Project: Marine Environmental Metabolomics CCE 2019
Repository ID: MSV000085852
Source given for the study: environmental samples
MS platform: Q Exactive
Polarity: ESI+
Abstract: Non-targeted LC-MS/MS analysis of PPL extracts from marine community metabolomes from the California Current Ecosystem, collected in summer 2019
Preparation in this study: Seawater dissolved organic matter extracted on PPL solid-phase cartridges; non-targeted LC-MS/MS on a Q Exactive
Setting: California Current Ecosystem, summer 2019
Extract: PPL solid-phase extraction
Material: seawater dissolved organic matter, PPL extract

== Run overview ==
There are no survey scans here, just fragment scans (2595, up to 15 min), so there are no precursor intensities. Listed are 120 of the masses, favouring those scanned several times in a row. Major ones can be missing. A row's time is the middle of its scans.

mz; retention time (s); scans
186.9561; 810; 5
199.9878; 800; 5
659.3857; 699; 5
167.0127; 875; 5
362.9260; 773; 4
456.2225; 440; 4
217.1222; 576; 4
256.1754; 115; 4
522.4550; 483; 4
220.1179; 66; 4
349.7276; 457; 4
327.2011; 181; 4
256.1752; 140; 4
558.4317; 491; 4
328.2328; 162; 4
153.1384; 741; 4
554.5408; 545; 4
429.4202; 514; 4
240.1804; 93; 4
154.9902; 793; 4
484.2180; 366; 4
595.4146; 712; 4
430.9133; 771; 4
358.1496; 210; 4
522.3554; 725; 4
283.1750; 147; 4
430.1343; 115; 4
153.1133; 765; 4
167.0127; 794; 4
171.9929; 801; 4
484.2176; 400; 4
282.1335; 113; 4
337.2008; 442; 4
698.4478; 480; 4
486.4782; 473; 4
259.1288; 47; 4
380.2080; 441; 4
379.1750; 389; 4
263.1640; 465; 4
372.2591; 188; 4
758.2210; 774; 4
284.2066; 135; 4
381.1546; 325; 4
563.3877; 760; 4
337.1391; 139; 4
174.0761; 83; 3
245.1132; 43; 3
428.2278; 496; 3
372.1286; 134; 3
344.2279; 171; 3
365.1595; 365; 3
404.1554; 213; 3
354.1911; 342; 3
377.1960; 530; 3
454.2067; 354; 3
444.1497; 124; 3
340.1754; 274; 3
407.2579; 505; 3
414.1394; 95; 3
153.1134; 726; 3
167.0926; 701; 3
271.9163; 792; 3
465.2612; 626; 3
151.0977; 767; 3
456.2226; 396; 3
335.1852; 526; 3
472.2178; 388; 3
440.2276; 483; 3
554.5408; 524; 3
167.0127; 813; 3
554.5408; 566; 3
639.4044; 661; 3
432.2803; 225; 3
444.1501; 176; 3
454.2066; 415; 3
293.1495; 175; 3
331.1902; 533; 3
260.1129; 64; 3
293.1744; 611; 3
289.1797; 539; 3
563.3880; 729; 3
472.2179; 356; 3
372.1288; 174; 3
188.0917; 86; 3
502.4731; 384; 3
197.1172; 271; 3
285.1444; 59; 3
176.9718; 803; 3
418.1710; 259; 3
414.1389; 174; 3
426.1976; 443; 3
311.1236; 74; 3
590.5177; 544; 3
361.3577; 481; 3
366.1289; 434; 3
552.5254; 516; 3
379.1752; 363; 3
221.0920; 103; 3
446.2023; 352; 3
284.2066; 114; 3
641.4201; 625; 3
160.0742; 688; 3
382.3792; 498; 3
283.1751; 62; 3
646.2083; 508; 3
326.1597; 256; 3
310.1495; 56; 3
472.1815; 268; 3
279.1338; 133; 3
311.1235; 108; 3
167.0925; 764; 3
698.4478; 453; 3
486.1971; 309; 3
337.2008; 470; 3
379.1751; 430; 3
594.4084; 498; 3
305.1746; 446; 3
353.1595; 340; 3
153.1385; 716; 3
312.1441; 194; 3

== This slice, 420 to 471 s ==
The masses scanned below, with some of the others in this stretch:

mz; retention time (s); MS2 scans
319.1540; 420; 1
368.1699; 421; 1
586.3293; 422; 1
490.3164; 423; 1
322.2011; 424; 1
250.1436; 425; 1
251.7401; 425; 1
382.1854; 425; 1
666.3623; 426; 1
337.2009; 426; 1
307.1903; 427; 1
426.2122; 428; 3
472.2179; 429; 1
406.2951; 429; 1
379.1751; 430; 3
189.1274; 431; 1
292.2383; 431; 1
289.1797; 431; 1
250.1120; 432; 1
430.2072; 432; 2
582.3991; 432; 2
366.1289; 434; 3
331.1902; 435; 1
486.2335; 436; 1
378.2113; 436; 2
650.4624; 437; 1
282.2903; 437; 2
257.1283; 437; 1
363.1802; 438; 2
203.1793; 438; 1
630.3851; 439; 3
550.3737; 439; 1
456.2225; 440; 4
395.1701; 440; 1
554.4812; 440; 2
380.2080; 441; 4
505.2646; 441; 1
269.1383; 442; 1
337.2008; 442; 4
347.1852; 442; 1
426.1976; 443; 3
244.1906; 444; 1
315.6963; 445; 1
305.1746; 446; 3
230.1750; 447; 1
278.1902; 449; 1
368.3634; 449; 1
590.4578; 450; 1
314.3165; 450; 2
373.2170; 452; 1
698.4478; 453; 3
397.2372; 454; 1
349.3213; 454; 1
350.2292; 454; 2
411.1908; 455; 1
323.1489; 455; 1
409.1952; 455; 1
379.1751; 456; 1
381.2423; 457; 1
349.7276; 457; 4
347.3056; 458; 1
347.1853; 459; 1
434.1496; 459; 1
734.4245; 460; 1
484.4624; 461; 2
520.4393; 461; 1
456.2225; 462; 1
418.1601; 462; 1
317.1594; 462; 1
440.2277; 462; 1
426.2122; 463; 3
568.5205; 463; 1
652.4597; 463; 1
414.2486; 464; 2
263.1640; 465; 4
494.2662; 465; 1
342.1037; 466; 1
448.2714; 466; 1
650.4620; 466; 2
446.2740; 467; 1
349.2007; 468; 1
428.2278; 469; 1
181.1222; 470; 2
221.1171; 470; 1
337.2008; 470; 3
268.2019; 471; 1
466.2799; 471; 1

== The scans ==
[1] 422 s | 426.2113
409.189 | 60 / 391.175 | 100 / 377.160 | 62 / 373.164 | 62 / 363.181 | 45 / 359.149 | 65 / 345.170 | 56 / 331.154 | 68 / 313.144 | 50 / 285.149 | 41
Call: Candidate ion formulas, none certain: C21H32NO8+ 0.19. Losses from the precursor: H2O + NH3 to 391.175.

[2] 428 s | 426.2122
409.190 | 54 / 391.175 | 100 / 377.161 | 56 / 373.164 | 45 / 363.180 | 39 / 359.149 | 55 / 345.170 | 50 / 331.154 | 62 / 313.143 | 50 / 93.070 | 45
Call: Likely formula C21H28O8 ([M+NH4]+, ion C21H32NO8+).
Fragment ions:
- 93.070 C7H9+
- 313.143 C19H21O4+
- 331.154 C19H23O5+
- 345.170 C20H25O5+
- 359.149 C20H23O6+
- 363.180 C20H27O6+
- 377.161 C20H25O7+
- 391.175 C21H27O7+

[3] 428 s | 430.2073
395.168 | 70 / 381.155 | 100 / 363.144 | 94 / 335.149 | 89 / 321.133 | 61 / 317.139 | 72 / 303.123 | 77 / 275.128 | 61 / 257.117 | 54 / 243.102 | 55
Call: Likely formula C20H28O9 ([M+NH4]+, ion C20H32NO9+).
Fragment ions:
- 303.123 C17H19O5+
- 317.139 C18H21O5+
- 321.133 C17H21O6+
- 335.149 C18H23O6+
- 363.144 C19H23O7+
- 381.155 C19H25O8+

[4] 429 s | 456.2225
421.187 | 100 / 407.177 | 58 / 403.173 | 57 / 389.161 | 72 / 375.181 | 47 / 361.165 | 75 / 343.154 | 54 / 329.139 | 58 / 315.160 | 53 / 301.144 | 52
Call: Likely formula C22H30O9 ([M+NH4]+, ion C22H34NO9+).
Fragment ions:
- 315.160 C19H23O4+
- 329.139 C19H21O5+
- 343.154 C20H23O5+
- 361.165 C20H25O6+
- 375.181 C21H27O6+
- 389.161 C21H25O7+
- 421.187 C22H29O8+

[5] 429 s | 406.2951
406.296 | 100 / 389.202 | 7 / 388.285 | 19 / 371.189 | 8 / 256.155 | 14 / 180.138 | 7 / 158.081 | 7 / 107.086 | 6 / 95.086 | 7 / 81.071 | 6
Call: Likely formula C24H39NO4 ([M+H]+, ion C24H40NO4+).
Fragment ions:
- 81.071 C6H9+
- 95.086 C7H11+
- 107.086 C8H11+
- 158.081 C7H12NO3+
- 180.138 C11H18NO+
- 256.155 C13H22NO4+
- 388.285 C24H38NO3+
- 406.296 C24H40NO4+ (precursor)

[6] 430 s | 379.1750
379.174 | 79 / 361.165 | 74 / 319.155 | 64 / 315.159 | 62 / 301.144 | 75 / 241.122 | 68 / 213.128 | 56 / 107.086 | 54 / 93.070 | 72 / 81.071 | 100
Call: Likely formula C20H26O7 ([M+H]+, ion C20H27O7+).
Possible structures for C20H26O7 [M+H]+ (probability):
- 0.19 COC(=O)CC1OC(=O)C=C2C3(C)CCCC(C)(C(C)=O)C3C(O)C3OC213
- 0.04 CC1COC2C1C13OC4OC(=O)CC45C(C(C)(C)C)CC(OC1=O)C35C2O
- 0.03 C=C1CC23CC1(O)CCC2C12OC(=O)C(C)(CC(O)C1O)C2C3C(=O)OC
- 0.74 other
Fragment ions:
- 81.071 C6H9+
- 93.070 C7H9+
- 107.086 C8H11+
- 213.128 C15H17O+
- 241.122 C16H17O2+
- 301.144 C18H21O4+
- 315.159 C19H23O4+
- 319.155 C18H23O5+
- 361.165 C20H25O6+
- 379.174 C20H27O7+ (precursor)

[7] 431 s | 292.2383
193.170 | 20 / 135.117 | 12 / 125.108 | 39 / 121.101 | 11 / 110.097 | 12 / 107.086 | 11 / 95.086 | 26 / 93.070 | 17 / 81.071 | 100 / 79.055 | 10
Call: Candidate ion formulas, none certain: C17H30N3O+ 0.66. The first would be C17H29N3O as [M+H]+. Assuming C17H30N3O+: fragment formulas: 193.170 C12H21N2+, 135.117 C10H15+, 125.108 C7H13N2+, 121.101 C9H13+, 110.097 C7H12N+, 107.086 C8H11+, 95.086 C7H11+, 93.070 C7H9+, 81.071 C6H9+, 79.055 C6H7+.

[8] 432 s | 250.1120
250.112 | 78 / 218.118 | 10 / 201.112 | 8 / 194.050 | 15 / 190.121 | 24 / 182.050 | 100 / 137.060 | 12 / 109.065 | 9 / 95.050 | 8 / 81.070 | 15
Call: [M+H]+ of C11H15N5S; best candidate, uncertain: N-(3-methylbut-2-enyl)-2-methylsulfanyl-7H-purin-6-amine, CSc1nc(NCC=C(C)C)c2[nH]cnc2n1. A better scan would help confirm this.
Possible structures for C11H15N5S [M+H]+ (probability):
- 0.55 N-(3-methylbut-2-enyl)-2-methylsulfanyl-7H-purin-6-amine, CSc1nc(NCC=C(C)C)c2[nH]cnc2n1
- 0.45 other
Fragment ions:
- 81.070 C6H9+
- 182.050 C6H8N5S+
- 190.121 C10H14N4+•
- 194.050 C7H8N5S+
- 250.112 C11H16N5S+ (precursor)

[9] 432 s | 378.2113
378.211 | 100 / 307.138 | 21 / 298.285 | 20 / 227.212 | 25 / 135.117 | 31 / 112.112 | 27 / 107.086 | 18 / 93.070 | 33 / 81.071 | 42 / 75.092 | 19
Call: Small ions: 135.117 C10H15+, 112.112 C7H14N+, 107.086 C8H11+, 93.070 C7H9+, 81.071 C6H9+.

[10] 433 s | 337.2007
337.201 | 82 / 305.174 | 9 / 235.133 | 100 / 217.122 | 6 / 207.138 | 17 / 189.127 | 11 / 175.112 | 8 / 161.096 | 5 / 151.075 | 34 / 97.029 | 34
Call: Likely formula C19H28O5 ([M+H]+, ion C19H29O5+).
Fragment ions:
- 97.029 C5H5O2+
- 151.075 C9H11O2+
- 161.096 C11H13O+
- 175.112 C12H15O+
- 189.127 C13H17O+
- 207.138 C13H19O2+
- 217.122 C14H17O2+
- 235.133 C14H19O3+
- 337.201 C19H29O5+ (precursor)

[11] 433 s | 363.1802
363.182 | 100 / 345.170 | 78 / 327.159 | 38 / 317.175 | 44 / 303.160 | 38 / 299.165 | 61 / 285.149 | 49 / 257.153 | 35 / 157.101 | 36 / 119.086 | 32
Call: The ion is C20H27O6+.
Fragment ions:
- 119.086 C9H11+
- 157.101 C12H13+
- 257.153 C17H21O2+
- 285.149 C18H21O3+
- 299.165 C19H23O3+
- 303.160 C18H23O4+
- 317.175 C19H25O4+
- 327.159 C20H23O4+
- 345.170 C20H25O5+
- 363.182 C20H27O6+ (precursor)

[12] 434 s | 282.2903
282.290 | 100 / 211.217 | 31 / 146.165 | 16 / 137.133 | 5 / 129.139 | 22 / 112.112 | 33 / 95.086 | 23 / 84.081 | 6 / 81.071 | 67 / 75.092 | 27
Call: Likely formula C17H35N3 ([M+H]+, ion C17H36N3+).
Possible structures for C17H35N3 [M+H]+ (probability):
- 0.08 CC(C)=CCCC(C)=CCNCCCNCCCCN (in silico)
- 0.06 CC(C)=CCCC(C)=CCNCCCCNCCCN (in silico)
- 0.86 other
Fragment ions:
- 75.092 C3H11N2+
- 81.071 C6H9+
- 84.081 C5H10N+
- 95.086 C7H11+
- 112.112 C7H14N+
- 129.139 C7H17N2+
- 137.133 C10H17+
- 146.165 C7H20N3+
- 211.217 C13H27N2+
- 282.290 C17H36N3+ (precursor)

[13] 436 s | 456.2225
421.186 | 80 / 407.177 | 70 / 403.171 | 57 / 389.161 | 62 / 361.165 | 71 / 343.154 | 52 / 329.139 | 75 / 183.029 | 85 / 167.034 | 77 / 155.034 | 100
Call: Likely formula C22H30O9 ([M+NH4]+, ion C22H34NO9+).
Fragment ions:
- 155.034 C7H7O4+
- 167.034 C8H7O4+
- 183.029 C8H7O5+
- 329.139 C19H21O5+
- 343.154 C20H23O5+
- 361.165 C20H25O6+
- 389.161 C21H25O7+
- 421.186 C22H29O8+

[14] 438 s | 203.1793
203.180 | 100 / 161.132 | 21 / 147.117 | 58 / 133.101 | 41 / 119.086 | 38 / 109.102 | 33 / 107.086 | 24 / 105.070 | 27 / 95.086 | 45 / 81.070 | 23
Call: The ion is C15H23+.
Fragment ions:
- 81.070 C6H9+
- 95.086 C7H11+
- 105.070 C8H9+
- 107.086 C8H11+
- 109.102 C8H13+
- 119.086 C9H11+
- 133.101 C10H13+
- 147.117 C11H15+
- 161.132 C12H17+
- 203.180 C15H23+ (precursor)

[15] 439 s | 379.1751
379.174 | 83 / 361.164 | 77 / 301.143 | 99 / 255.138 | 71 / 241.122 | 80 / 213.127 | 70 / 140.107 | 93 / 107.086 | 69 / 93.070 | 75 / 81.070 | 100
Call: Likely formula C20H26O7 ([M+H]+, ion C20H27O7+).
Fragment ions:
- 81.070 C6H9+
- 93.070 C7H9+
- 107.086 C8H11+
- 213.127 C15H17O+
- 241.122 C16H17O2+
- 255.138 C17H19O2+
- 301.143 C18H21O4+
- 379.174 C20H27O7+ (precursor)

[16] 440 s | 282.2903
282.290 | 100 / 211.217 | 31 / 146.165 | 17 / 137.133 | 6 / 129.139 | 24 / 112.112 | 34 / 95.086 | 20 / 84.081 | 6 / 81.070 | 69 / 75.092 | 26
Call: Likely formula C17H35N3 ([M+H]+, ion C17H36N3+).
Possible structures for C17H35N3 [M+H]+ (probability):
- 0.08 CC(C)=CCCC(C)=CCNCCCNCCCCN (in silico)
- 0.06 CC(C)=CCCC(C)=CCNCCCCNCCCN (in silico)
- 0.86 other
Fragment ions:
- 75.092 C3H11N2+
- 81.070 C6H9+
- 84.081 C5H10N+
- 95.086 C7H11+
- 112.112 C7H14N+
- 129.139 C7H17N2+
- 137.133 C10H17+
- 146.165 C7H20N3+
- 211.217 C13H27N2+
- 282.290 C17H36N3+ (precursor)

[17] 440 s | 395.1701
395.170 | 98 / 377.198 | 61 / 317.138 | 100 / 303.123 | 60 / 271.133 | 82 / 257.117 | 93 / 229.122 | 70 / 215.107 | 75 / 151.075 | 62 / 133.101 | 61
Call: Likely formula C20H26O8 ([M+H]+, ion C20H27O8+).
Fragment ions:
- 133.101 C10H13+
- 151.075 C9H11O2+
- 215.107 C14H15O2+
- 229.122 C15H17O2+
- 257.117 C16H17O3+
- 271.133 C17H19O3+
- 303.123 C17H19O5+
- 317.138 C18H21O5+
- 395.170 C20H27O8+ (precursor)

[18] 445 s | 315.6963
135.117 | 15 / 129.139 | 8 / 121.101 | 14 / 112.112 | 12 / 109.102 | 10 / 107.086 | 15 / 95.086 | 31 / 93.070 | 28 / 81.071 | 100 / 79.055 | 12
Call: Small ions: 112.112 C7H14N+, 109.102 C8H13+, 107.086 C8H11+, 95.086 C7H11+, 93.070 C7H9+, 81.071 C6H9+, 79.055 C6H7+.

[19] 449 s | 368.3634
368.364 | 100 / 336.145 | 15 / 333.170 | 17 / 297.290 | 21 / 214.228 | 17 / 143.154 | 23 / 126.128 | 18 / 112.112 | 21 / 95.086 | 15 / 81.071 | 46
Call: The ion is C22H46N3O+. Another ion of the same compound would help confirm this.
Fragment ions:
- 81.071 C6H9+
- 95.086 C7H11+
- 112.112 C7H14N+
- 126.128 C8H16N+
- 143.154 C8H19N2+
- 214.228 C12H28N3+
- 297.290 C18H37N2O+
- 368.364 C22H46N3O+ (precursor)

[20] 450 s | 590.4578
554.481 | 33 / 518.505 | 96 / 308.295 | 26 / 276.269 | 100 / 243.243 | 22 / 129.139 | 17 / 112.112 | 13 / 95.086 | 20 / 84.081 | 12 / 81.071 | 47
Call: Small ions: 129.139 C7H17N2+, 112.112 C7H14N+, 95.086 C7H11+, 84.081 C5H10N+, 81.071 C6H9+.

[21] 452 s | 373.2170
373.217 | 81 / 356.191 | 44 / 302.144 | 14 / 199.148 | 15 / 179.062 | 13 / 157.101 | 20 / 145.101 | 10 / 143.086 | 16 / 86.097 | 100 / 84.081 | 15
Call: Losses from the precursor: NH3 to 356.191. Small ions: 157.101 C12H13+, 145.101 C11H13+, 143.086 C11H11+, 86.097 C5H12N+, 84.081 C5H10N+. Commonly read as 86.097 (leucine or isoleucine immonium), 84.081 (lysine or pipecolate immonium), though other structures fit.

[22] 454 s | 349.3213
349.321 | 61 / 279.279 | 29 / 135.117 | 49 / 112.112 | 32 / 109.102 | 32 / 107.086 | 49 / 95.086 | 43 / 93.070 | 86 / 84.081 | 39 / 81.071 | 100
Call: Candidate ion formulas, none certain: C22H41N2O+ 0.71. The first would be C22H40N2O as [M+H]+. Assuming C22H41N2O+: fragment formulas: 279.279 C18H35N2+, 135.117 C10H15+, 112.112 C7H14N+, 109.102 C8H13+, 107.086 C8H11+, 95.086 C7H11+, 93.070 C7H9+, 84.081 C5H10N+, 81.071 C6H9+.

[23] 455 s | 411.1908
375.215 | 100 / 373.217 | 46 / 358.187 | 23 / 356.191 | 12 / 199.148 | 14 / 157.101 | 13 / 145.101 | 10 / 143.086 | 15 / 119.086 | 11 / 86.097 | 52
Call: Losses from the precursor: HCl to 375.215. Small ions: 157.101 C12H13+, 145.101 C11H13+, 143.086 C11H11+, 119.086 C9H11+, 86.097 C5H12N+. Commonly read as 86.097 (leucine or isoleucine immonium), though other structures fit.

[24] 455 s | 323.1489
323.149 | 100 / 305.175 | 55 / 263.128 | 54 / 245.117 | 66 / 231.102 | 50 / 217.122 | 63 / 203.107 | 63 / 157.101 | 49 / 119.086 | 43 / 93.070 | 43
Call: Likely formula C17H22O6 ([M+H]+, ion C17H23O6+).
Fragment ions:
- 93.070 C7H9+
- 119.086 C9H11+
- 157.101 C12H13+
- 203.107 C13H15O2+
- 217.122 C14H17O2+
- 231.102 C14H15O3+
- 245.117 C15H17O3+
- 263.128 C15H19O4+
- 323.149 C17H23O6+ (precursor)

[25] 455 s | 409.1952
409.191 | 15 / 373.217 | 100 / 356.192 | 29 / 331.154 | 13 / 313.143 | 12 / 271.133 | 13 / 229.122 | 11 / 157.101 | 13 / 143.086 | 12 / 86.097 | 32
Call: Small ions: 157.101 C12H13+, 143.086 C11H11+, 86.097 C5H12N+. Commonly read as 86.097 (leucine or isoleucine immonium), though other structures fit.

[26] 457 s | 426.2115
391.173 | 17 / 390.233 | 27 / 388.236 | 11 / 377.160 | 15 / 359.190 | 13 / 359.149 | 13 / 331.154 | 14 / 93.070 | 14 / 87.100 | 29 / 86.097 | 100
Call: Best ion formula, uncertain: C21H32NO8+. A better scan would help confirm this.
Fragment ions:
- 93.070 C7H9+
- 331.154 C19H23O5+
- 359.149 C20H23O6+
- 377.160 C20H25O7+

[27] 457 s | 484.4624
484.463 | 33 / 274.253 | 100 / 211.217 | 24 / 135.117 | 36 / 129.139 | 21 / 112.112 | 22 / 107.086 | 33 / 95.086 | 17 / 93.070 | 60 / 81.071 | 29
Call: Likely formula C32H57N3 ([M+H]+, ion C32H58N3+).
Fragment ions:
- 81.071 C6H9+
- 93.070 C7H9+
- 95.086 C7H11+
- 107.086 C8H11+
- 112.112 C7H14N+
- 129.139 C7H17N2+
- 135.117 C10H15+
- 211.217 C13H27N2+
- 274.253 C19H32N+
- 484.463 C32H58N3+ (precursor)

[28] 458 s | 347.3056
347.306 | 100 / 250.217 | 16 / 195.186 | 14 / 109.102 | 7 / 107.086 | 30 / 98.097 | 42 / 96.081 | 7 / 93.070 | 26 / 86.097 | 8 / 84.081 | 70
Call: Candidate ion formulas, none certain: C22H39N2O+ 0.76. The first would be C22H38N2O as [M+H]+. Assuming C22H39N2O+: peaks explained: 250.217 C16H28NO+, 195.186 C12H23N2+, 109.102 C8H13+, 107.086 C8H11+, 98.097 C6H12N+, 96.081 C6H10N+, 93.070 C7H9+, 86.097 C5H12N+, 84.081 C5H10N+.

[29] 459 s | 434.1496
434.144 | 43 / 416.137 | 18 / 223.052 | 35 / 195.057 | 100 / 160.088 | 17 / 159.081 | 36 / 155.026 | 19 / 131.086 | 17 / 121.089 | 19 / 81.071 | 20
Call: Formula C17H17F2N9O3 ([M+H]+), rings plus double bonds: 13. No structure assigned.
Fragment ions:
- 81.071 C6H9+
- 131.086 C10H11+
- 160.088 C6H11FN3O+
- 223.052 C10H8FN2O3+

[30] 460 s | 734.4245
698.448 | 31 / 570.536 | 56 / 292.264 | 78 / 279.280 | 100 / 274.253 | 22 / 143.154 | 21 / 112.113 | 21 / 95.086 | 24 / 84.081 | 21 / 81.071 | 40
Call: Small ions: 143.154 C8H19N2+, 112.113 C7H14N+, 95.086 C7H11+, 84.081 C5H10N+, 81.071 C6H9+. Commonly read as 84.081 (lysine or pipecolate immonium), though other structures fit.

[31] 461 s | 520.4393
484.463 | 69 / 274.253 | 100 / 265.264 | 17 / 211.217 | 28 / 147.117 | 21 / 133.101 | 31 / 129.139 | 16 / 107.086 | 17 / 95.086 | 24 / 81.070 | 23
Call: Small ions: 147.117 C11H15+, 133.101 C10H13+, 129.139 C7H17N2+, 107.086 C8H11+, 95.086 C7H11+, 81.070 C6H9+.

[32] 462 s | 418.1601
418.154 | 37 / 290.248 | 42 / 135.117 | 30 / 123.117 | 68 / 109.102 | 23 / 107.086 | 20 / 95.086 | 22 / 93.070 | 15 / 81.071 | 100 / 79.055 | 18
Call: Small ions: 135.117 C10H15+, 123.117 C9H15+, 109.102 C8H13+, 107.086 C8H11+, 95.086 C7H11+, 93.070 C7H9+, 81.071 C6H9+, 79.055 C6H7+.

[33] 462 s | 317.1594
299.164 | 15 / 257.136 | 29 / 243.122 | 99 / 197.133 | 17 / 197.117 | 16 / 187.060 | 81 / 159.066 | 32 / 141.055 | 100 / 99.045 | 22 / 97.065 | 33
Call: Best ion formula, uncertain: C15H25O7+.
Fragment ions:
- 97.065 C6H9O+
- 99.045 C5H7O2+
- 141.055 C7H9O3+
- 159.066 C7H11O4+
- 187.060 C8H11O5+
- 197.117 C11H17O3+

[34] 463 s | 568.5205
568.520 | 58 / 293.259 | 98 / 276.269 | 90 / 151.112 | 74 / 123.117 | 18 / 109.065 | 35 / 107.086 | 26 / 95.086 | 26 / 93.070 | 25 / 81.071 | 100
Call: Small ions: 151.112 C10H15O+, 123.117 C9H15+, 109.065 C7H9O+, 107.086 C8H11+, 95.086 C7H11+, 93.070 C7H9+, 81.071 C6H9+.

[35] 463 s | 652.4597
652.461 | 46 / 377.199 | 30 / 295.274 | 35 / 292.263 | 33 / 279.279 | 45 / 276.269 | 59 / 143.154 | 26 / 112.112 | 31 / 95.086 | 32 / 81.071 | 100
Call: Small ions: 143.154 C8H19N2+, 112.112 C7H14N+, 95.086 C7H11+, 81.071 C6H9+.

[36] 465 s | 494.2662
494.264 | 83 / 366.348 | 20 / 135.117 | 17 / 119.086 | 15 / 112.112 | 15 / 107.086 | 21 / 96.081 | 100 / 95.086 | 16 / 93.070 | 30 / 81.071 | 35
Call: Small ions: 135.117 C10H15+, 119.086 C9H11+, 112.112 C7H14N+, 107.086 C8H11+, 96.081 C6H10N+, 95.086 C7H11+, 93.070 C7H9+, 81.071 C6H9+.

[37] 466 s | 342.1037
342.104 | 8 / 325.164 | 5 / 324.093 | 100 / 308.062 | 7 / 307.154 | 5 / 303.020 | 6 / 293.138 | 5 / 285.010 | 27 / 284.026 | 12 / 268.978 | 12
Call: Candidate ion formulas, none certain: C21H13FN3O+ 0.56; C15H21ClN3O2S+ 0.12. The first would be C21H12FN3O as [M+H]+. Losses from the precursor: H2O to 324.093.

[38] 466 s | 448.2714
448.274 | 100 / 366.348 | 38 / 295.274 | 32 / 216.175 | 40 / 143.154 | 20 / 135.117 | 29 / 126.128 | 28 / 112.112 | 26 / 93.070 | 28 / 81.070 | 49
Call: Small ions: 143.154 C8H19N2+, 135.117 C10H15+, 126.128 C8H16N+, 112.112 C7H14N+, 93.070 C7H9+, 81.070 C6H9+.

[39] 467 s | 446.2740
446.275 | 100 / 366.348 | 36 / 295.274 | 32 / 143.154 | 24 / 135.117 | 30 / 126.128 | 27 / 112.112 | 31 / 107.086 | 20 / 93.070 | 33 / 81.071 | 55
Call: Small ions: 143.154 C8H19N2+, 135.117 C10H15+, 126.128 C8H16N+, 112.112 C7H14N+, 107.086 C8H11+, 93.070 C7H9+, 81.071 C6H9+.

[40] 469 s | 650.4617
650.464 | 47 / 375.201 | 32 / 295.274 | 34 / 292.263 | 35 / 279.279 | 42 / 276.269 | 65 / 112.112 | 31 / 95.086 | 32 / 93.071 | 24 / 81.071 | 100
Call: Small ions: 112.112 C7H14N+, 95.086 C7H11+, 93.071 C7H9+, 81.071 C6H9+.

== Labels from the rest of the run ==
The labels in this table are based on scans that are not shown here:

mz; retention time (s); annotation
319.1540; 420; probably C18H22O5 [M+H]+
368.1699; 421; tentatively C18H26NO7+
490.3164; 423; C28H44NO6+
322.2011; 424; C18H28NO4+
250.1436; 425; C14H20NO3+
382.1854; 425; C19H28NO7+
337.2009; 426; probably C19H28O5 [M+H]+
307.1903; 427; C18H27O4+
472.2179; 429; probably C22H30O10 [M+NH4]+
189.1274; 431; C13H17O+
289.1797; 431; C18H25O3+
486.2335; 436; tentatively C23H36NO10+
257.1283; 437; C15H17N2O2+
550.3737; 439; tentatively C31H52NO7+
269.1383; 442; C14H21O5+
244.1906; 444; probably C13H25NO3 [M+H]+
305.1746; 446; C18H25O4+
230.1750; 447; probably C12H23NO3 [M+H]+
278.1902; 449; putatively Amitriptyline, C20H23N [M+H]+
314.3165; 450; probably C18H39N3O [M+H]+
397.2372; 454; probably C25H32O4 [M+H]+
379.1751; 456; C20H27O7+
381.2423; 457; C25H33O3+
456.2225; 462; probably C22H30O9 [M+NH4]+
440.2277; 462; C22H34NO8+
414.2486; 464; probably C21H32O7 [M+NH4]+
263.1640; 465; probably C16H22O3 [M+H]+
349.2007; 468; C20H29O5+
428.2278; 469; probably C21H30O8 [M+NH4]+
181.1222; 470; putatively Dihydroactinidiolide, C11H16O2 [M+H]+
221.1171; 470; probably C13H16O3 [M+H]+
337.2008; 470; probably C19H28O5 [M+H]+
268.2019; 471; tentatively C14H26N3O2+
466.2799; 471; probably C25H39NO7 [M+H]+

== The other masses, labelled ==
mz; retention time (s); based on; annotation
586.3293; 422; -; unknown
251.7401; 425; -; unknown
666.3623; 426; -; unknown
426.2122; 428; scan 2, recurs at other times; probably C21H28O8 [M+NH4]+ (perhaps background, or a peak's tail)
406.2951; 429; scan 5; probably C24H39NO4 [M+H]+
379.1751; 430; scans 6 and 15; probably C20H26O7 [M+H]+
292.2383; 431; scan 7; unknown
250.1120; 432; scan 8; tentatively N-(3-methylbut-2-enyl)-2-methylsulfanyl-7H-purin-6-amine, C11H15N5S [M+H]+
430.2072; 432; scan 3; probably C20H28O9 [M+NH4]+
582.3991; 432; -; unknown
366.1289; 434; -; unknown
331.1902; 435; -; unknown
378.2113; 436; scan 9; unknown
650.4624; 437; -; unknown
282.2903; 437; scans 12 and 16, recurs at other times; probably C17H35N3 [M+H]+ (perhaps background, or a peak's tail)
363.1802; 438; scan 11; C20H27O6+
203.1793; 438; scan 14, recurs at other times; C15H23+ (perhaps background, or a peak's tail)
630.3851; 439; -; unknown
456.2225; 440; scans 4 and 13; probably C22H30O9 [M+NH4]+
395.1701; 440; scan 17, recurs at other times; probably C20H26O8 [M+H]+ (perhaps background, or a peak's tail)
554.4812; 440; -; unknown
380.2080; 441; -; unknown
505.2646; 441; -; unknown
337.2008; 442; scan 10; probably C19H28O5 [M+H]+
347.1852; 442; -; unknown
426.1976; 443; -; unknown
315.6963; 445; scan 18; unknown
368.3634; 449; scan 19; probably C22H46N3O+
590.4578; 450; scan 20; unknown
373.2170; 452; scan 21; unknown
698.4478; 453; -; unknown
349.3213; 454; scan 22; unknown
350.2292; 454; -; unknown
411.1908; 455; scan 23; unknown
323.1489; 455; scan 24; probably C17H22O6 [M+H]+
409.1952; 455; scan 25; unknown
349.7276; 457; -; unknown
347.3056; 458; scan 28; unknown
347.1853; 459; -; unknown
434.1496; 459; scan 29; probably C17H17F2N9O3 [M+H]+
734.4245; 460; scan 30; unknown
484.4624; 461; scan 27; probably C32H57N3 [M+H]+
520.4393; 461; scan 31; unknown
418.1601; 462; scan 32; unknown
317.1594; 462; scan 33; tentatively C15H25O7+
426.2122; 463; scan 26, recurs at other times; tentatively C21H32NO8+ (perhaps background, or a peak's tail)
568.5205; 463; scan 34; unknown
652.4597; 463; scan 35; unknown
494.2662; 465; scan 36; unknown
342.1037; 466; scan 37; unknown
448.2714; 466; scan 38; unknown
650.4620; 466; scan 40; unknown
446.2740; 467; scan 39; unknown